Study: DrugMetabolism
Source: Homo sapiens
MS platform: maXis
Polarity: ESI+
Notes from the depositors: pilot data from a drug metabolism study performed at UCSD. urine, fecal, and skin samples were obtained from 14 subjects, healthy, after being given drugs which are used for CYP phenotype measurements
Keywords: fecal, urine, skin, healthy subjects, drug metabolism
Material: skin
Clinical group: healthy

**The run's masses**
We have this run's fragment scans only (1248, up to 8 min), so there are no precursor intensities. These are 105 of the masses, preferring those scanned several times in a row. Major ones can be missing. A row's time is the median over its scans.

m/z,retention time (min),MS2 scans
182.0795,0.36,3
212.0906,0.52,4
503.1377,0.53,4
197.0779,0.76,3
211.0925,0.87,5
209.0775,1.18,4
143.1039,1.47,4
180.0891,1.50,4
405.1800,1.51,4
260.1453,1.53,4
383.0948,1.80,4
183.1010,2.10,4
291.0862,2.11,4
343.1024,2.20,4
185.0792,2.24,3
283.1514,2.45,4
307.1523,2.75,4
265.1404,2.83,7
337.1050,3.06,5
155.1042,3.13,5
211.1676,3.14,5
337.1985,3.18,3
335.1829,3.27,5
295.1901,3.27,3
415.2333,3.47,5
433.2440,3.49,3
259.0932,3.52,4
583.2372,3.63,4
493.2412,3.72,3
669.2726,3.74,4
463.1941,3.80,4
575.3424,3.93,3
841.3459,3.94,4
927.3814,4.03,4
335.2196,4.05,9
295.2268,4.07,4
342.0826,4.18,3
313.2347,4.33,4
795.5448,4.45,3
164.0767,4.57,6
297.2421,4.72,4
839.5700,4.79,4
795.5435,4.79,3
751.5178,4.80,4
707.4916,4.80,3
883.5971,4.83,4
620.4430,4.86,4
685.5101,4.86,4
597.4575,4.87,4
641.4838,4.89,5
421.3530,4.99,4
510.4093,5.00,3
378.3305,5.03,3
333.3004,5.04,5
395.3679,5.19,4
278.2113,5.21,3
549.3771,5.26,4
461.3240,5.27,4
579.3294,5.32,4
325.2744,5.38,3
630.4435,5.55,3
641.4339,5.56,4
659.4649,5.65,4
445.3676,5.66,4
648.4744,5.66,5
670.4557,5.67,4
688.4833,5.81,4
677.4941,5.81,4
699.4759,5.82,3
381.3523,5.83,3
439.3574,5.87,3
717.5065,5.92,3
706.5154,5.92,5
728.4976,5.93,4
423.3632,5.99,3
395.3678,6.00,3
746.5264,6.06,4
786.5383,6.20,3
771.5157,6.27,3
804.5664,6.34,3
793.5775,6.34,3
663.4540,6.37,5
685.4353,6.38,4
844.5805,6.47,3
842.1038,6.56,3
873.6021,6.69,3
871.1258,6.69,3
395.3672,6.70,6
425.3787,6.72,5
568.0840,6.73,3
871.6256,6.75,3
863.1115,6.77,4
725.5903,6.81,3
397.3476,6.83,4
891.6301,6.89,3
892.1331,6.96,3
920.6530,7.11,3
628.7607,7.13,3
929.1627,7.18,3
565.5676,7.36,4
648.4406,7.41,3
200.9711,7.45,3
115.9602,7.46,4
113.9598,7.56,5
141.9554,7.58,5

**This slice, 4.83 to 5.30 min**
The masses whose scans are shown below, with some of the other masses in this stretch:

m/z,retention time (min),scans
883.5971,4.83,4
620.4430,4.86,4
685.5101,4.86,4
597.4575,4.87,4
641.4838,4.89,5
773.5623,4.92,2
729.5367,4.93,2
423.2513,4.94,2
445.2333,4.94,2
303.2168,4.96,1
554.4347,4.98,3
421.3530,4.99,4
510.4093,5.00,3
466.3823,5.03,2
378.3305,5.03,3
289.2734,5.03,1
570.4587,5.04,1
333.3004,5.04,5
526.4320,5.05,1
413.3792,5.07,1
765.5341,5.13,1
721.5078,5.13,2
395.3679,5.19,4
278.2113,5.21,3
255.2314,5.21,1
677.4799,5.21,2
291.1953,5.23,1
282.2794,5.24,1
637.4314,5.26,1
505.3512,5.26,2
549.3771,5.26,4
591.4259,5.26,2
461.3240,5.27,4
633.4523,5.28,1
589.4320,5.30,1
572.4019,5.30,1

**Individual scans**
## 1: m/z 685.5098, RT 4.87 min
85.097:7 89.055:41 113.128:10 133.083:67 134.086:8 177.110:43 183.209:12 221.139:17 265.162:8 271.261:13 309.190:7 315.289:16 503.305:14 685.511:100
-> Best ion formula, uncertain: C35H73O12+. This scan alone may not settle the call.

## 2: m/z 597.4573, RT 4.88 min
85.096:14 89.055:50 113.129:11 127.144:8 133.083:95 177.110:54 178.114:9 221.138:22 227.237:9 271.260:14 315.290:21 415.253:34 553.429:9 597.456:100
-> C31H65O10+; most likely C31H64O10 as [M+H]+. No structure assigned.

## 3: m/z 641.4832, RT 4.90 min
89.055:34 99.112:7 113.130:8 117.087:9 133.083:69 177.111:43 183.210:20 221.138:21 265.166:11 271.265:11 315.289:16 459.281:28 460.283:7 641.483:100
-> The ion is C33H69O11+. (p = 0.98).
Peak assignments: 177.111 C8H17O4+ | 183.210 C13H27+ | 221.138 C10H21O5+ | 265.166 C12H25O6+ | 271.265 C17H35O2+ | 315.289 C19H39O3+ | 459.281 C20H43O11+ | 641.483 C33H69O11+ (precursor)

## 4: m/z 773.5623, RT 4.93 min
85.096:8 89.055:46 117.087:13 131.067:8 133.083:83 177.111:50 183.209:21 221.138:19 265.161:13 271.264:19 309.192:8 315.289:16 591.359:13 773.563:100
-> Unknown.

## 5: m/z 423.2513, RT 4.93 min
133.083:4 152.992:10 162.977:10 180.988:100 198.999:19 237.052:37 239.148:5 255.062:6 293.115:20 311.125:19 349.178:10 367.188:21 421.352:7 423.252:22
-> Likely dibutyl 2-dibutoxyphosphorylbutanedioate, CCCCOC(=O)CC(C(=O)OCCCC)P(=O)(OCCCC)OCCCC (C20H39O7P, [M+H]+). (p = 0.76).
Peak assignments: 162.977 C4H4O5P+ | 180.988 C4H6O6P+ | 198.999 C4H8O7P+ | 237.052 C8H14O6P+ | 255.062 C8H16O7P+ | 293.115 C12H22O6P+ | 311.125 C12H24O7P+ | 349.178 C16H30O6P+ (loss of C4H10O) | 367.188 C16H32O7P+ (loss of C4H8) | 423.252 C20H40O7P+ (precursor)
Structure candidates for C20H39O7P [M+H]+, most likely first: dibutyl 2-dibutoxyphosphorylbutanedioate, CCCCOC(=O)CC(C(=O)OCCCC)P(=O)(OCCCC)OCCCC, p=76% | other, p=24%

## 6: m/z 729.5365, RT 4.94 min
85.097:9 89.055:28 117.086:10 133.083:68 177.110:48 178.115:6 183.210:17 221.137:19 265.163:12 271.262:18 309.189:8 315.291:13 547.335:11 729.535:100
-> The ion is C37H77O13+. (p = 0.96). Class: Organooxygen compounds.
Peak assignments: 177.110 C8H17O4+ | 183.210 C13H27+ | 221.137 C10H21O5+ | 265.163 C12H25O6+ | 271.262 C17H35O2+ | 309.189 C14H29O7+ | 547.335 C24H51O13+ | 729.535 C37H77O13+ (precursor)

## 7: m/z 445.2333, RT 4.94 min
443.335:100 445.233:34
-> Comes out with scan 5, and the two masses fit one molecule, C20H39O7P, as [M+H]+ there and [M+Na]+ here. So this ion is probably C20H39NaO7P+.

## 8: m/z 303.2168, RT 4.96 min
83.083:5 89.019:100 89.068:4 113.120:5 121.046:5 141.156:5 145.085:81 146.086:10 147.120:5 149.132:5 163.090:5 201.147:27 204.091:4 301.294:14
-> The ion is C16H31O5+. This scan alone may not settle the call. Much of the strong signal is not assigned to this ion.

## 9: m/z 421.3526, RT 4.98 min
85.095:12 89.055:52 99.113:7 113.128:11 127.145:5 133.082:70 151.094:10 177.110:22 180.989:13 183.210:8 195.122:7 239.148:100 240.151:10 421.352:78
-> The ion is C23H49O6+. This scan alone may not settle the call.

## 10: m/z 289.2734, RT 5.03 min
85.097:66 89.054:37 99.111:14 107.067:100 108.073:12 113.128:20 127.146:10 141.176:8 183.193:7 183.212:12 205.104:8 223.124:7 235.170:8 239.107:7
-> The ion is C17H37O3+. This scan alone may not settle the call. Much of the strong signal is not assigned to this ion.

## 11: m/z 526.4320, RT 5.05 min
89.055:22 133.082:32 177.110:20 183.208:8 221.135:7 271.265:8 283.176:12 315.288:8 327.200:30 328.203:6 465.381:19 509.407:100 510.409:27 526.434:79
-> C27H60NO8+; most likely C27H56O8 as [M+NH4]+. No structure assigned. (p = 0.88). Class: Organooxygen compounds. This scan alone may not settle the call.
Peak assignments: 183.208 C13H27+ | 327.200 C14H31O8+ | 465.381 C25H53O7+ (loss of C2H7NO) | 509.407 C27H57O8+ (loss of NH3) | 526.434 C27H60NO8+ (precursor)
Structure candidates for C27H56O8 [M+NH4]+, most likely first: CCCCCCCCCCCCCOCCOCCOCCOCCOCCOCCOCCO, p=19% | CC(C)CCCCCCCCCCOCCOCCOCCOCCOCCOCCOCCO, p=12% | other, p=69%

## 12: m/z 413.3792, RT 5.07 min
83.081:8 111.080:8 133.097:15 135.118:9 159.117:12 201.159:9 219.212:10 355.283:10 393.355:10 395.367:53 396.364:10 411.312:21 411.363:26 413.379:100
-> Best ion formula, uncertain: C29H49O+.

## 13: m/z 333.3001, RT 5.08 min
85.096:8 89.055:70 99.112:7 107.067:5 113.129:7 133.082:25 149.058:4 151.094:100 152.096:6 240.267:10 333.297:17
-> Best ion formula, uncertain: C19H41O4+. This scan alone may not settle the call. Much of the strong signal is not assigned to this ion.

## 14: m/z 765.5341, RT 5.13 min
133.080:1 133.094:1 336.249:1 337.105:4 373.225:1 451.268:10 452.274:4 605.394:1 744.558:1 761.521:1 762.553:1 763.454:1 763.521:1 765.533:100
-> Best ion formula, uncertain: C42H79NaO8P+. This ion alone may not settle the call.

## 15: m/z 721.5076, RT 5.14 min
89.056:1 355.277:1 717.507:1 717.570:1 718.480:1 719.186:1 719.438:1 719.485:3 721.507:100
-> Best ion formula, uncertain: C36H74NaO12+. This ion alone may not settle the call.

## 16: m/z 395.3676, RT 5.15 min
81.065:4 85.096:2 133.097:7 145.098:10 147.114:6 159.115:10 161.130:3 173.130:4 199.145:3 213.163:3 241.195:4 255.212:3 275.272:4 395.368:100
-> Best ion formula, uncertain: C29H47+. This scan alone may not settle the call.

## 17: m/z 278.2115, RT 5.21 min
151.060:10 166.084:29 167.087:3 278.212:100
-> [M+H]+ of C17H27NO2; best candidate, uncertain: 2-Ethylhexyl 4-(dimethylamino)benzoate, CCCCC(CC)COC(=O)c1ccc(N(C)C)cc1. This scan alone may not settle the call. (p = 0.54).
Peak assignments: 166.084 C9H12NO2+ | 278.212 C17H28NO2+ (precursor)
Structure candidates for C17H27NO2 [M+H]+, most likely first: 2-Ethylhexyl 4-(dimethylamino)benzoate, CCCCC(CC)COC(=O)c1ccc(N(C)C)cc1, p=54% | Terbucarb, CNC(=O)Oc1c(C(C)(C)C)cc(C)cc1C(C)(C)C, p=8% | other, p=38%

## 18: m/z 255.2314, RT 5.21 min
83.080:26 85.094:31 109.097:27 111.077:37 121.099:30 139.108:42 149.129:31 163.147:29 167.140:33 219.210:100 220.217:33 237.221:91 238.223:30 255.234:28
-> The ion is C16H31O2+. Much of the strong signal is not assigned to this ion.

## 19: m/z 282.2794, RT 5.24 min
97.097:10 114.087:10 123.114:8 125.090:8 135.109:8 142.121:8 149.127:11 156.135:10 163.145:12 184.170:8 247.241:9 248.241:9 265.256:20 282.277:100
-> The ion is C18H36NO+.

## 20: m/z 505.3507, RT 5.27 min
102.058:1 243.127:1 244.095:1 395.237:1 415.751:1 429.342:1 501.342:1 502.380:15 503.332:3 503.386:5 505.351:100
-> Best ion formula, uncertain: C28H50NaO6+. This ion alone may not settle the call.

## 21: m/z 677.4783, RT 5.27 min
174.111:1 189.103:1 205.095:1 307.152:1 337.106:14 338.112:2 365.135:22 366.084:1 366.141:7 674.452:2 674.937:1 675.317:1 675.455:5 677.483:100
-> Best ion formula, uncertain: C34H70NaO11+. This ion alone may not settle the call.

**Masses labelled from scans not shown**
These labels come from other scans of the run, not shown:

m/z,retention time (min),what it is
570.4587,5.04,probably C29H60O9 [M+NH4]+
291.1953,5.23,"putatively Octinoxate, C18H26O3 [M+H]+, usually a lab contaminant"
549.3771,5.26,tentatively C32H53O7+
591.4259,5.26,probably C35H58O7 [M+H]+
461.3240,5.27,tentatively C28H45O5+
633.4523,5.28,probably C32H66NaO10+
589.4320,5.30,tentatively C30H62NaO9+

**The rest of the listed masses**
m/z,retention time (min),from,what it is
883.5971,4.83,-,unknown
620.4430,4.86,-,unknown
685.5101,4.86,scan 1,tentatively C35H73O12+
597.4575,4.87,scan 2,probably C31H64O10 [M+H]+
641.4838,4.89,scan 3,C33H69O11+
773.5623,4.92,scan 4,unknown
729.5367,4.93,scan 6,C37H77O13+
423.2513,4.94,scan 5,"likely dibutyl 2-dibutoxyphosphorylbutanedioate, C20H39O7P [M+H]+, usually a lab contaminant"
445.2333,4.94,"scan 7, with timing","probably [M+Na]+ of the molecule that gives 423.2513 (likely dibutyl 2-dibutoxyphosphorylbutanedioate), usually a lab contaminant"
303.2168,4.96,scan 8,probably C16H31O5+ (the spectrum may be mixed)
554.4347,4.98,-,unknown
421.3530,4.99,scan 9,probably C23H49O6+
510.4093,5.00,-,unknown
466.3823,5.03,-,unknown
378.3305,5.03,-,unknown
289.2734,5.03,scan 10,probably C17H37O3+ (the spectrum may be mixed)
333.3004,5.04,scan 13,tentatively C19H41O4+ (the spectrum may be mixed)
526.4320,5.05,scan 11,probably C27H56O8 [M+NH4]+
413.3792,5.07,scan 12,tentatively C29H49O+
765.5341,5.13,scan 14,tentatively C42H79NaO8P+
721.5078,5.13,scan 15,tentatively C36H74NaO12+
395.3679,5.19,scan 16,tentatively C29H47+
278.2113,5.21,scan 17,"tentatively 2-Ethylhexyl 4-(dimethylamino)benzoate, C17H27NO2 [M+H]+"
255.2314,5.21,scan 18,probably C16H31O2+ (the spectrum may be mixed)
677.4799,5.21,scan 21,tentatively C34H70NaO11+
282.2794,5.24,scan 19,probably C18H36NO+
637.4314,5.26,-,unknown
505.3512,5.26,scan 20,tentatively C28H50NaO6+
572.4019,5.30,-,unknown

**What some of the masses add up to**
- At 4.94 min, 2 masses probably come from one molecule, likely dibutyl 2-dibutoxyphosphorylbutanedioate (C20H39O7P), usually a lab contaminant: 423.2513 [M+H]+ and 445.2333 [M+Na]+.